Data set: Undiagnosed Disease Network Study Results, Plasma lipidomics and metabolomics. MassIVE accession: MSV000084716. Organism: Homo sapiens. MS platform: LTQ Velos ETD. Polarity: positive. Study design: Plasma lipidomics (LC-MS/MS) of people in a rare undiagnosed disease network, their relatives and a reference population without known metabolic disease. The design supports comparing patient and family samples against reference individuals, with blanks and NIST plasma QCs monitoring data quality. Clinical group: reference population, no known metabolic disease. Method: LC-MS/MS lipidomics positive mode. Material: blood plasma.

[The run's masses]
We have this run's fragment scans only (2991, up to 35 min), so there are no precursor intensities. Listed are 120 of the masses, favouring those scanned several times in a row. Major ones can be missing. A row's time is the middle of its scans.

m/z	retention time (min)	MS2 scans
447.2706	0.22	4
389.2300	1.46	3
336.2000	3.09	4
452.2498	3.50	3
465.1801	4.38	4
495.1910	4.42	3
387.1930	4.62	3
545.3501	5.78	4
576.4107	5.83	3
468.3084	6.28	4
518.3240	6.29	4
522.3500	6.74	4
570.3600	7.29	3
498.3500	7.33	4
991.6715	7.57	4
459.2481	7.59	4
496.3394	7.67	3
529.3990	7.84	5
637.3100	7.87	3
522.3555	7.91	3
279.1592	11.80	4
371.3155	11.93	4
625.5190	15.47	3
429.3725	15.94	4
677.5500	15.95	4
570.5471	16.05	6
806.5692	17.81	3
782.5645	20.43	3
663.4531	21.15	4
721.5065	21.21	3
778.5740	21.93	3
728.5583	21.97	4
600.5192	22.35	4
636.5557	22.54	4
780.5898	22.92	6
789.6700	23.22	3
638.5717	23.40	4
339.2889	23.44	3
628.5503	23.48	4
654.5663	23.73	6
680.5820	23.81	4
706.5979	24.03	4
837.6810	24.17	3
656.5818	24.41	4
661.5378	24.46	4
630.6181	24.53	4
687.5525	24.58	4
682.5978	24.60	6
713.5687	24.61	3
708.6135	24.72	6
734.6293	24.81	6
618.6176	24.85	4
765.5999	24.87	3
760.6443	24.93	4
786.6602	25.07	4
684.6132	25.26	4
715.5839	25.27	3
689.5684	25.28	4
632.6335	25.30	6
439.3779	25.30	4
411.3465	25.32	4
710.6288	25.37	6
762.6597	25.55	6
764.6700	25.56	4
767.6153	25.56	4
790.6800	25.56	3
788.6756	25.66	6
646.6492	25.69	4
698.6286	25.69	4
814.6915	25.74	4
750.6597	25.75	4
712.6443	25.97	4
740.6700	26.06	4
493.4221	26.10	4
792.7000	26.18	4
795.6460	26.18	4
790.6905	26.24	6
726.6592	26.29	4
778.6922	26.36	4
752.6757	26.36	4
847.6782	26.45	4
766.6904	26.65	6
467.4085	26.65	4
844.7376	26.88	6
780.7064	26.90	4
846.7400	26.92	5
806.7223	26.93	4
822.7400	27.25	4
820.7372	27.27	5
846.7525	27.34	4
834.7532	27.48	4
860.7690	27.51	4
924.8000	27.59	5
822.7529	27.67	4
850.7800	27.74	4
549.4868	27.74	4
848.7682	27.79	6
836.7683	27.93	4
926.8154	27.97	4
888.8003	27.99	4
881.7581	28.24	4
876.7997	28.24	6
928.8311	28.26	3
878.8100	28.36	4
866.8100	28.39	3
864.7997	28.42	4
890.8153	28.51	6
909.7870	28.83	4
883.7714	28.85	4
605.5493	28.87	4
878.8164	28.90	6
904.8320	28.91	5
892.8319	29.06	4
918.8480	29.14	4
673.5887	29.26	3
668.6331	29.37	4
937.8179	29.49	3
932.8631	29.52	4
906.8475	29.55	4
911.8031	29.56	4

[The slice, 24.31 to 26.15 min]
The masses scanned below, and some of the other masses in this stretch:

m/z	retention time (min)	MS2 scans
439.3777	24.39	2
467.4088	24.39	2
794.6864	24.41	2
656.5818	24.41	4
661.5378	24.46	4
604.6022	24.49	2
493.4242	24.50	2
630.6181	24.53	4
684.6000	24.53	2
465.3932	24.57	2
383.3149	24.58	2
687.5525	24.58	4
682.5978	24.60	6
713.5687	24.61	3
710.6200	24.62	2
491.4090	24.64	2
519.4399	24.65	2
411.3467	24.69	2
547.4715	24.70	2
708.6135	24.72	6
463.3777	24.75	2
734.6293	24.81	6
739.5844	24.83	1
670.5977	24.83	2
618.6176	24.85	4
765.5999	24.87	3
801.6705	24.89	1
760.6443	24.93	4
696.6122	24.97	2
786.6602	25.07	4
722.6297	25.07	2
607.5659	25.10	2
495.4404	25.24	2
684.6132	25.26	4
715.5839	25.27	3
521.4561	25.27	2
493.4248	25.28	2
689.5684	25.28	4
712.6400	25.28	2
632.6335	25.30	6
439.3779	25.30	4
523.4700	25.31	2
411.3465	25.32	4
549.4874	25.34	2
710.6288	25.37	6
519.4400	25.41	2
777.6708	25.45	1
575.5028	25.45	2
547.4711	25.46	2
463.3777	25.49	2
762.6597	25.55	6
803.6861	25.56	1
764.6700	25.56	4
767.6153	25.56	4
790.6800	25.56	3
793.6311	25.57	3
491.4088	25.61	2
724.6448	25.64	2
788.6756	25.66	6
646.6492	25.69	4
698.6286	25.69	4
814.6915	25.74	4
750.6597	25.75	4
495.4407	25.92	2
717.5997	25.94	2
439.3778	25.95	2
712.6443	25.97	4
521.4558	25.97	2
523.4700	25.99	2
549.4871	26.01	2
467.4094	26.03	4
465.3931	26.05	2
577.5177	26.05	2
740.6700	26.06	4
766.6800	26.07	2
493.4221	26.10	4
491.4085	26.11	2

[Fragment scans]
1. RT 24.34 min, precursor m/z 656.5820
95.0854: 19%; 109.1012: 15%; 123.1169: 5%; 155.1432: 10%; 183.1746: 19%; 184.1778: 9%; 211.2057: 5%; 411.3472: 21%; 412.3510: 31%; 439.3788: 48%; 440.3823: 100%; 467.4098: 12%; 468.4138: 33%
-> triacylglycerol; TG 36:0; C39H74O6; [M+NH4]+.
Peak assignments: 95.0854: C7H11+ | 109.1012: C8H13+ | 123.1169: C9H15+ | 155.1432: C10H19O+ | 183.1746: C12H23O+ | 211.2057: C14H27O+ | 411.3472: C25H47O4+ | 439.3788: C27H51O4+ | 467.4098: C29H55O4+

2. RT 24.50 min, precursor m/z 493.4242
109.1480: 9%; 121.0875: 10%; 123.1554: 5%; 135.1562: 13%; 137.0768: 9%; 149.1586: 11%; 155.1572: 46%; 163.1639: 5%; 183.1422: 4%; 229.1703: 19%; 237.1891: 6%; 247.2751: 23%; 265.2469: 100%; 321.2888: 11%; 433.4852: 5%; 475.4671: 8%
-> Ion formula C31H57O4+; adduct and structure open. A better scan would help confirm this. Much of the strong signal is not assigned to this ion.

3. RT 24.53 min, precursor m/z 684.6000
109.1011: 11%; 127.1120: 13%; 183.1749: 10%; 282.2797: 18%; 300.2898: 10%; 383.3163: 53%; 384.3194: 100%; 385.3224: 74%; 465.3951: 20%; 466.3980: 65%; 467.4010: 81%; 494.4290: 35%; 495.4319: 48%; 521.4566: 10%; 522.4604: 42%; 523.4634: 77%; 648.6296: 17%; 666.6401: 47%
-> By mass alone: 127.1120 C8H15O+, 109.1011 C8H13+. No confident formula. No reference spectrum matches.

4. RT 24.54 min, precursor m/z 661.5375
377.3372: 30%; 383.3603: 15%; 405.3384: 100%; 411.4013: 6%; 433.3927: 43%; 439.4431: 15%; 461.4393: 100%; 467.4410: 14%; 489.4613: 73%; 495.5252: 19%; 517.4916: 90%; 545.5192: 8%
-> This mass peaks at the same time as that of scan 1, and the two masses fit one molecule, C39H74O6, as [M+NH4]+ there and [M+Na]+ here. The ion is then C39H74NaO6+.

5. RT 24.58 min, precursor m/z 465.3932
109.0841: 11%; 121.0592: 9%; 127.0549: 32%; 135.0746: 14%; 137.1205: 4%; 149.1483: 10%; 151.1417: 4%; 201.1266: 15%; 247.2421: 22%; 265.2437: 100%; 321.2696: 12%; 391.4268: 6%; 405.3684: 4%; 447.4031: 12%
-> Ion formula C29H53O4+; adduct and structure open. A better scan would help confirm this. Much of the strong signal is not assigned to this ion.

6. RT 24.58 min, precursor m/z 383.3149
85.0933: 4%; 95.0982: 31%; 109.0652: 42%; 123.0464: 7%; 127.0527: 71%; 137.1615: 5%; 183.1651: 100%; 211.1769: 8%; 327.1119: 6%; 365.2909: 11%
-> Ion formula C23H43O4+; adduct and structure open. A better scan would help confirm this. Much of the strong signal is not assigned to this ion.

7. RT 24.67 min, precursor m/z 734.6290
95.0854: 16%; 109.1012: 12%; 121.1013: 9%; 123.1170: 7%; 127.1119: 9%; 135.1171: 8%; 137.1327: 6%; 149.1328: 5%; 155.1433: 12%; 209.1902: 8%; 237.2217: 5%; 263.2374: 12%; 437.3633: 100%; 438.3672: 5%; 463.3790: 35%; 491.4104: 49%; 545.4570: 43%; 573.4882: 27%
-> Level 3: TG 42:3 | C45H80O6 | [M+NH4]+.
Peak assignments: 95.0854: C7H11+ | 109.1012: C8H13+ | 121.1013: C9H13+ | 123.1170: C9H15+ | 127.1119: C8H15O+ | 135.1171: C10H15+ | 137.1327: C10H17+ | 149.1328: C11H17+ | 155.1433: C10H19O+ | 209.1902: C14H25O+ | 237.2217: C16H29O+ | 263.2374: C18H31O+ | 437.3633: C27H49O4+ | 463.3790: C29H51O4+ | 491.4104: C31H55O4+ | 545.4570: C35H61O4+ | 573.4882: C37H65O4+

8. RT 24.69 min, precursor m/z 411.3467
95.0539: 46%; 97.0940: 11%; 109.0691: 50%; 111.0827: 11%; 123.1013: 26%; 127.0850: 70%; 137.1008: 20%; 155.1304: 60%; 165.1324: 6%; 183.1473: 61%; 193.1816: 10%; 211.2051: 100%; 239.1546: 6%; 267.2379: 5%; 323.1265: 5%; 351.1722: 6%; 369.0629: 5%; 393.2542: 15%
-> Ion formula C25H47O4+; adduct and structure open. A better scan would help confirm this. Much of the strong signal is not assigned to this ion.

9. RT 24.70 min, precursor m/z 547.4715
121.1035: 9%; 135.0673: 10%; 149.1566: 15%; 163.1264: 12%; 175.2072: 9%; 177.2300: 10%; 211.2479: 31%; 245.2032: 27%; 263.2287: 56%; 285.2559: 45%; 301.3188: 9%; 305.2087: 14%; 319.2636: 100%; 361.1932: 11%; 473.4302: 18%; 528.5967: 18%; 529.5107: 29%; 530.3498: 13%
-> Tentative composition C35H63O4+.

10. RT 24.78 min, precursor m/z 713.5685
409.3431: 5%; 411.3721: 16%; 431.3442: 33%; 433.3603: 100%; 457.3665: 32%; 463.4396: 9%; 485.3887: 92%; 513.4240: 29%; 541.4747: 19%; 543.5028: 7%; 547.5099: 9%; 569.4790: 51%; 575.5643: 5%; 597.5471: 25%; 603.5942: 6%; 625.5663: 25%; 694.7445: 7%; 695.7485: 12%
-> Ion formula C43H78NaO6+; adduct and structure open. A better scan would help confirm this.

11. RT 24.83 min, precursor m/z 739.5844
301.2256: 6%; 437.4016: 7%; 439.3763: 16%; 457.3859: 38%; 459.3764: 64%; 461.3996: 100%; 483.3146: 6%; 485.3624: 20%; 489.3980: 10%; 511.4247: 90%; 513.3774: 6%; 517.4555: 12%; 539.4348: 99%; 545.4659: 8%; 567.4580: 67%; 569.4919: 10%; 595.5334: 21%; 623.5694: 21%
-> Appears at about the same time as scan 7, and together they fit one molecule, C45H80O6, as [M+NH4]+ there and [M+Na]+ here. That would make the ion C45H80NaO6+.

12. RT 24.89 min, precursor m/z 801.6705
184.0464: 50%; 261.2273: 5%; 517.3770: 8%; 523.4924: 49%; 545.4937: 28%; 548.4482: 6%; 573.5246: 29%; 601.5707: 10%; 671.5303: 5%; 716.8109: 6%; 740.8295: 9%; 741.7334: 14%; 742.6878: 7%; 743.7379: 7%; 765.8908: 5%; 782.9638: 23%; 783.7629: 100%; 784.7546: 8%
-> Tentative composition C49H89N2O6+. This ion alone may not settle the call.

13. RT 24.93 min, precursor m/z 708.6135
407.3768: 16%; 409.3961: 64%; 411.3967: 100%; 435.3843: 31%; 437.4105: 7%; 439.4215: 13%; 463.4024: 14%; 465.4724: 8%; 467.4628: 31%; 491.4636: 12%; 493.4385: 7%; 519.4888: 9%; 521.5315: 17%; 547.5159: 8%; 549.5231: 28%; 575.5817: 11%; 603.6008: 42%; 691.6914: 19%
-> Ion formula C43H82NO6+; adduct and structure open. A better scan would help confirm this.

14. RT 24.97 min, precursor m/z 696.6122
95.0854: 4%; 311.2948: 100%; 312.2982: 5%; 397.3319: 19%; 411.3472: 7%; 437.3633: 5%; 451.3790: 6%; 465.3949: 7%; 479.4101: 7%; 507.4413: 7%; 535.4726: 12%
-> Likely formula C42H78O6 ([M+NH4]+, ion C42H82NO6+). Estimated probability 0.98. Class: Glycerolipids.
Peak assignments: 95.0854: C7H11+ | 311.2948: C20H39O2+ | 397.3319: C24H45O4+ | 411.3472: C25H47O4+ | 437.3633: C27H49O4+ | 451.3790: C28H51O4+ | 465.3949: C29H53O4+ | 479.4101: C30H55O4+ | 507.4413: C32H59O4+ | 535.4726: C34H63O4+

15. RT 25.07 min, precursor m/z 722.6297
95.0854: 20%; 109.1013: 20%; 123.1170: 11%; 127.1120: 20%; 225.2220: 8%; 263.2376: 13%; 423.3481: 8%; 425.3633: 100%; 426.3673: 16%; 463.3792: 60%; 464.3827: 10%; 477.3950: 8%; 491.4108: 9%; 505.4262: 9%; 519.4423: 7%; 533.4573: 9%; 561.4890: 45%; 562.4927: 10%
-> triacylglycerol; TG 41:2; C44H80O6; [M+NH4]+.
Peak assignments: 95.0854: C7H11+ | 109.1013: C8H13+ | 123.1170: C9H15+ | 127.1120: C8H15O+ | 225.2220: C15H29O+ | 263.2376: C18H31O+ | 423.3481: C26H47O4+ | 425.3633: C26H49O4+ | 463.3792: C29H51O4+ | 477.3950: C30H53O4+ | 491.4108: C31H55O4+ | 505.4262: C32H57O4+ | 519.4423: C33H59O4+ | 533.4573: C34H61O4+ | 561.4890: C36H65O4+

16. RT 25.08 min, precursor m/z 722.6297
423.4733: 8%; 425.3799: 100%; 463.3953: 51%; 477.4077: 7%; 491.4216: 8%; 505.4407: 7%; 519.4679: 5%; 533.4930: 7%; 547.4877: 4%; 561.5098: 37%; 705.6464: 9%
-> Tentative composition C44H84NO6+. A better scan would help confirm this.

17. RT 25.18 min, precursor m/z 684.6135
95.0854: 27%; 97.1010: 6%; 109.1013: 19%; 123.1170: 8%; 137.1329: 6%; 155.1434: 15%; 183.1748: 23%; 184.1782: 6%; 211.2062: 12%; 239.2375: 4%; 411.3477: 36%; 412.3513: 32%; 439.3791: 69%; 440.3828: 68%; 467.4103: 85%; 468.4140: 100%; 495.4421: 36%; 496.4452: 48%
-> triacylglycerol; TG 38:0; C41H78O6; [M+NH4]+.
Peak assignments: 95.0854: C7H11+ | 97.1010: C7H13+ | 109.1013: C8H13+ | 123.1170: C9H15+ | 137.1329: C10H17+ | 155.1434: C10H19O+ | 183.1748: C12H23O+ | 211.2062: C14H27O+ | 239.2375: C16H31O+ | 411.3477: C25H47O4+ | 439.3791: C27H51O4+ | 467.4103: C29H55O4+ | 495.4421: C31H59O4+

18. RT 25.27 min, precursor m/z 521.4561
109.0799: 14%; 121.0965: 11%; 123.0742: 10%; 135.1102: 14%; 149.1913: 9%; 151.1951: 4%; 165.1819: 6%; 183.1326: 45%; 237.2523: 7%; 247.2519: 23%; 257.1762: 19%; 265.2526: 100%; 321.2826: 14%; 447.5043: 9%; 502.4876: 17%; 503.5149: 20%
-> Tentative composition C33H61O4+.

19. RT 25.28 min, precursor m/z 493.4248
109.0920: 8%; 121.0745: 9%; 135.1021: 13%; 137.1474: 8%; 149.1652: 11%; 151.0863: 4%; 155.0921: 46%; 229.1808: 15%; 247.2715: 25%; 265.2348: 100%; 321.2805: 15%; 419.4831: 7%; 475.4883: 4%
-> Ion formula C31H57O4+; adduct and structure open. A better scan would help confirm this. Much of the strong signal is not assigned to this ion.

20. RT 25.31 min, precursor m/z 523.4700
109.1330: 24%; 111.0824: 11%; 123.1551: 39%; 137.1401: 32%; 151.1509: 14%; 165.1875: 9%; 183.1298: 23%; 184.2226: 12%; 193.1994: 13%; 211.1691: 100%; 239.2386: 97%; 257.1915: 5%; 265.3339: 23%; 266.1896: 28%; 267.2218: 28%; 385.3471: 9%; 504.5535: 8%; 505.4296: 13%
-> Ion formula C33H63O4+; adduct and structure open. A better scan would help confirm this.

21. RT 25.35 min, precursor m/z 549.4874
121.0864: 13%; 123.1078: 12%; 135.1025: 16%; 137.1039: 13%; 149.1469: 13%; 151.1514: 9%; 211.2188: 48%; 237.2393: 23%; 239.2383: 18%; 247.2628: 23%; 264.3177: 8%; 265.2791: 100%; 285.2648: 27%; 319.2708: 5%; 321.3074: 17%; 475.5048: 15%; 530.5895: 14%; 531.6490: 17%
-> Ion formula C35H65O4+; adduct and structure open. A better scan would help confirm this. Much of the strong signal is not assigned to this ion.

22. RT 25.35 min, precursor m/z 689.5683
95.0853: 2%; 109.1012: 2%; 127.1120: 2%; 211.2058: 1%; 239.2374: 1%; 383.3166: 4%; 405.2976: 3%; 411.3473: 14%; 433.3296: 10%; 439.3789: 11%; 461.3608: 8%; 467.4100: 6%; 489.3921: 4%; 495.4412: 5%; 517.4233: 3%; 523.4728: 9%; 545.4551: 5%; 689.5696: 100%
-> Comes out with scan 17, and the two masses fit one molecule, C41H78O6, as [M+NH4]+ there and [M+Na]+ here. So this ion is probably C41H78NaO6+.
Peak assignments: 95.0853: C7H11+ | 109.1012: C8H13+ | 127.1120: C8H15O+ | 211.2058: C14H27O+ | 239.2374: C16H31O+ | 383.3166: C23H43O4+ | 405.2976: C23H42NaO4+ | 411.3473: C25H47O4+ | 433.3296: C25H46NaO4+ | 439.3789: C27H51O4+ | 461.3608: C27H50NaO4+ | 467.4100: C29H55O4+ | 489.3921: C29H54NaO4+ | 495.4412: C31H59O4+ | 517.4233: C31H58NaO4+ | 523.4728: C33H63O4+ | 545.4551: C33H62NaO4+ | 689.5696: precursor

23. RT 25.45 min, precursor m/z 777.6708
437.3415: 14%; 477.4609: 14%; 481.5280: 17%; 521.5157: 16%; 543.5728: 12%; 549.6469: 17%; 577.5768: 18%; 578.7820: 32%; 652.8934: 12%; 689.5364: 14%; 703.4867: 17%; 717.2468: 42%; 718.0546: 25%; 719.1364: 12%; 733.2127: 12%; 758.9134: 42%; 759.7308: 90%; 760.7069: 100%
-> Tentative composition C47H89N2O6+. This ion alone may not settle the call.

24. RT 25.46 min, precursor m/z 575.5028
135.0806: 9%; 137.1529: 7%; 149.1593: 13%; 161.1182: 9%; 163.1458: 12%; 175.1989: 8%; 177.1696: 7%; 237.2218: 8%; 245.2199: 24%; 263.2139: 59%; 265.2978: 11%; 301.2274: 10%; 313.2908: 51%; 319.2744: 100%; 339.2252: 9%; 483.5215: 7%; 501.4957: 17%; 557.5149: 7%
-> Ion formula C37H67O4+; adduct and structure open. A better scan would help confirm this. Much of the strong signal is not assigned to this ion.

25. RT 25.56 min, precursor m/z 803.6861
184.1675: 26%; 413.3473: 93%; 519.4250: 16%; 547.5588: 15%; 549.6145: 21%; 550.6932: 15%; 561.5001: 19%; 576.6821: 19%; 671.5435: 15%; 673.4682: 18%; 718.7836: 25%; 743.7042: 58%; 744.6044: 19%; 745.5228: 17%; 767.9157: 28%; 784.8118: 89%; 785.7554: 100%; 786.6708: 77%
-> Tentative composition C49H91N2O6+. This ion alone may not settle the call.

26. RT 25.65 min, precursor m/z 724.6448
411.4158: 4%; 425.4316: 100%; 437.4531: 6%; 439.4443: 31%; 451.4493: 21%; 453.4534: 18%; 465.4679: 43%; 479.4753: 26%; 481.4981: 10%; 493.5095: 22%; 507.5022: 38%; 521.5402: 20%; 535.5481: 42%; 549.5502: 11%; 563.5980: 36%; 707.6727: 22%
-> Ion formula C44H86NO6+; adduct and structure open. A better scan would help confirm this.

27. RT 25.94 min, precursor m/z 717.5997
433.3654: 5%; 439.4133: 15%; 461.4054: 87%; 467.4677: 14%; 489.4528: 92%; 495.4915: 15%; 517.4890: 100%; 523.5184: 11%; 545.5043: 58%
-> Ion formula C43H82NaO6+; adduct and structure open. A better scan would help confirm this.

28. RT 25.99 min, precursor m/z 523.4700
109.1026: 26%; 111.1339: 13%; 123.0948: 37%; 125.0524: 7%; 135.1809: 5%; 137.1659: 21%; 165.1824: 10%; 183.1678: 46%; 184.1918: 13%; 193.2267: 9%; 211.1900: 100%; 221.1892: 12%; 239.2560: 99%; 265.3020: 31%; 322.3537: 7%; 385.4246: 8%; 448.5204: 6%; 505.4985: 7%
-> Ion formula C33H63O4+; adduct and structure open. A better scan would help confirm this.

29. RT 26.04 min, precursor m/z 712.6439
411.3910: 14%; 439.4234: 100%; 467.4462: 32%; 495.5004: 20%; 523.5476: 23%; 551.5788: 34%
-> Tentative composition C43H86NO6+.

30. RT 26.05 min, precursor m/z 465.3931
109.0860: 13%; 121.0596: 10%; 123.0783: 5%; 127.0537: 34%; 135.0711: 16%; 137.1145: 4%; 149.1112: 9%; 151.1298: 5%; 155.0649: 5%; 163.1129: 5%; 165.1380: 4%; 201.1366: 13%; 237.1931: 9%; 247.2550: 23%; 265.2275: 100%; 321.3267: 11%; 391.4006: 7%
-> Ion formula C29H53O4+; adduct and structure open. A better scan would help confirm this. Much of the strong signal is not assigned to this ion.

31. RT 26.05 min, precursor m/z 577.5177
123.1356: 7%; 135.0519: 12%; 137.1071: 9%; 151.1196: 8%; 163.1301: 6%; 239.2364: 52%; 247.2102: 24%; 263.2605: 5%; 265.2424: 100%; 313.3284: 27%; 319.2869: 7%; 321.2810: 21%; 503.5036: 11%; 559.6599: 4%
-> Ion formula C37H69O4+; adduct and structure open. A better scan would help confirm this.

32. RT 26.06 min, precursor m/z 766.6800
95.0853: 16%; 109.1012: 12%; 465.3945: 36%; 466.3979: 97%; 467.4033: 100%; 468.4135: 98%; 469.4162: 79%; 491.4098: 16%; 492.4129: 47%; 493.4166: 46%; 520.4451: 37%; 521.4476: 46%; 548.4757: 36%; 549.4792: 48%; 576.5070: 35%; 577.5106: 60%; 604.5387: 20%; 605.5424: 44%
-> Tentative composition C47H90NO6+. The selected precursor is its M+2 isotope peak.

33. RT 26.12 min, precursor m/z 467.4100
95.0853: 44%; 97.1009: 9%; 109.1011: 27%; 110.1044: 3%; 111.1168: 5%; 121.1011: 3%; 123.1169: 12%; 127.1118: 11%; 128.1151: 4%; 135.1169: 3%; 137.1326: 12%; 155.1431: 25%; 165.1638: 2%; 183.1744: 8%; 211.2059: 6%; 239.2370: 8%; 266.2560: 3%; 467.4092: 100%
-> Tentative composition C29H55O4+.
Peak assignments: 95.0853: C7H11+ | 97.1009: C7H13+ | 109.1011: C8H13+ | 111.1168: C8H15+ | 121.1011: C9H13+ | 123.1169: C9H15+ | 127.1118: C8H15O+ | 135.1169: C10H15+ | 137.1326: C10H17+ | 155.1431: C10H19O+ | 165.1638: C12H21+ | 183.1744: C12H23O+ | 211.2059: C14H27O+ | 239.2370: C16H31O+ | 467.4092: precursor

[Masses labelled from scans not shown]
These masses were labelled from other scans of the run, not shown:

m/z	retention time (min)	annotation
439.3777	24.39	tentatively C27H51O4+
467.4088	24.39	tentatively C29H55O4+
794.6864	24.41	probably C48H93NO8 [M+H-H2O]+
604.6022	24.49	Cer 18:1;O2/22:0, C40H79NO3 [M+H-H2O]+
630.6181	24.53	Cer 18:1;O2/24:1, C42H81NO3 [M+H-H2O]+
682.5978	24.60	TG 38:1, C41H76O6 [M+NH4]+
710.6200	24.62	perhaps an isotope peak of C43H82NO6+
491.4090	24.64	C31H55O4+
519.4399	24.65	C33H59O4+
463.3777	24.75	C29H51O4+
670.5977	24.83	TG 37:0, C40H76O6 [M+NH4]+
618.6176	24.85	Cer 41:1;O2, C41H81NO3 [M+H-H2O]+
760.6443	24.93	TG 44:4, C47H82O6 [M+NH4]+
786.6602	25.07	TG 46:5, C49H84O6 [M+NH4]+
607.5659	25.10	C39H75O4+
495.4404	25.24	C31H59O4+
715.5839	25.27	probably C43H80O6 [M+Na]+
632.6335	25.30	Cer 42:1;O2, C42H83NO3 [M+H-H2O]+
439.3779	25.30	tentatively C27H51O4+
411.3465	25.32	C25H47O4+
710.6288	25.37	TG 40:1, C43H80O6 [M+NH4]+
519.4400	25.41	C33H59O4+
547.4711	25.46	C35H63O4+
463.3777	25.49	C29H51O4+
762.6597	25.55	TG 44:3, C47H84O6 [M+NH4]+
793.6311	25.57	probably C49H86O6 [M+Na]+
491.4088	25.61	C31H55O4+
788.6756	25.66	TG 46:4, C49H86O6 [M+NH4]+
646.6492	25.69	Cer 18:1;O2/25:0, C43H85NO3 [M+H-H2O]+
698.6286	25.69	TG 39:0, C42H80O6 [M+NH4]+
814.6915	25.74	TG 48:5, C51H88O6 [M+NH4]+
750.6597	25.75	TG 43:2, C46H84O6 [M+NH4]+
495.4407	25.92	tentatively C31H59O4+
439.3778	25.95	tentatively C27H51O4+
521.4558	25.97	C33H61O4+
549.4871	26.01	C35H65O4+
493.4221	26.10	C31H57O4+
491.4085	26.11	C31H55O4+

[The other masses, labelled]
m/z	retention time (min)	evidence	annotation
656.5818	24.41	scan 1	TG 36:0, C39H74O6 [M+NH4]+
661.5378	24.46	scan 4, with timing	probably [M+Na]+ of the molecule that gives 656.5818 (TG 36:0)
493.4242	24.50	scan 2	probably C31H57O4+ (the spectrum may be mixed)
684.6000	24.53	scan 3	unassigned
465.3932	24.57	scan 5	probably C29H53O4+ (the spectrum may be mixed)
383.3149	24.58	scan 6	probably C23H43O4+ (the spectrum may be mixed)
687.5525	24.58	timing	probably [M+Na]+ of the molecule that gives 682.5978 (TG 38:1)
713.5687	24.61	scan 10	probably C43H78NaO6+
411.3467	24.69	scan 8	probably C25H47O4+ (the spectrum may be mixed)
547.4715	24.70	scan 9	tentatively C35H63O4+
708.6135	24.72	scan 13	probably C43H82NO6+
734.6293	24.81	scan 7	TG 42:3, C45H80O6 [M+NH4]+
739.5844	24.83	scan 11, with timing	probably [M+Na]+ of the molecule that gives 734.6293 (TG 42:3)
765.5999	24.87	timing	probably [M+Na]+ of the molecule that gives 760.6443 (TG 44:4)
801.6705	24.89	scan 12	tentatively C49H89N2O6+
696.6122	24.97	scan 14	probably C42H78O6 [M+NH4]+
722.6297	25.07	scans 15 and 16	TG 41:2, C44H80O6 [M+NH4]+
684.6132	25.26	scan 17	TG 38:0, C41H78O6 [M+NH4]+
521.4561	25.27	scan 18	tentatively C33H61O4+
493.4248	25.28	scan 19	probably C31H57O4+ (the spectrum may be mixed)
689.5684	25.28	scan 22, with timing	probably [M+Na]+ of the molecule that gives 684.6132 (TG 38:0)
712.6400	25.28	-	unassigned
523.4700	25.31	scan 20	probably C33H63O4+
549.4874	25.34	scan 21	probably C35H65O4+ (the spectrum may be mixed)
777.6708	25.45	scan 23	tentatively C47H89N2O6+
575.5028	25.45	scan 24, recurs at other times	probably C37H67O4+ (the spectrum may be mixed) (perhaps background, or a peak's tail)
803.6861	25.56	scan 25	tentatively C49H91N2O6+
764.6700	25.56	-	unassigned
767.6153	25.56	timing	probably [M+Na]+ of the molecule that gives 762.6597 (TG 44:3)
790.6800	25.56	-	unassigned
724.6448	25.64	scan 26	probably C44H86NO6+
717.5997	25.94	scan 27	probably C43H82NaO6+
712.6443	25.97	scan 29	tentatively C43H86NO6+
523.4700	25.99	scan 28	probably C33H63O4+
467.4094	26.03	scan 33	tentatively C29H55O4+
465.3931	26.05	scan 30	probably C29H53O4+ (the spectrum may be mixed)
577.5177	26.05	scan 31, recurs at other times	probably C37H69O4+ (perhaps background, or a peak's tail)
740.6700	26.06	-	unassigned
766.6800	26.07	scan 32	perhaps an isotope peak of C47H90NO6+

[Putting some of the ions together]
- At 24.41 min, 2 masses probably come from one molecule, TG 36:0 (C39H74O6): 656.5818 [M+NH4]+ and 661.5378 [M+Na]+.
- At 24.60 min, 2 masses probably come from one molecule, TG 38:1 (C41H76O6): 682.5978 [M+NH4]+ and 687.5525 [M+Na]+.
- At 24.81 min, 2 masses probably come from one molecule, TG 42:3 (C45H80O6): 734.6293 [M+NH4]+ and 739.5844 [M+Na]+.
- At 24.93 min, 2 masses probably come from one molecule, TG 44:4 (C47H82O6): 760.6443 [M+NH4]+ and 765.5999 [M+Na]+.
- At 25.26 min, 2 masses probably come from one molecule, TG 38:0 (C41H78O6): 684.6132 [M+NH4]+ and 689.5684 [M+Na]+.
- At 25.55 min, 2 masses probably come from one molecule, TG 44:3 (C47H84O6): 762.6597 [M+NH4]+ and 767.6153 [M+Na]+.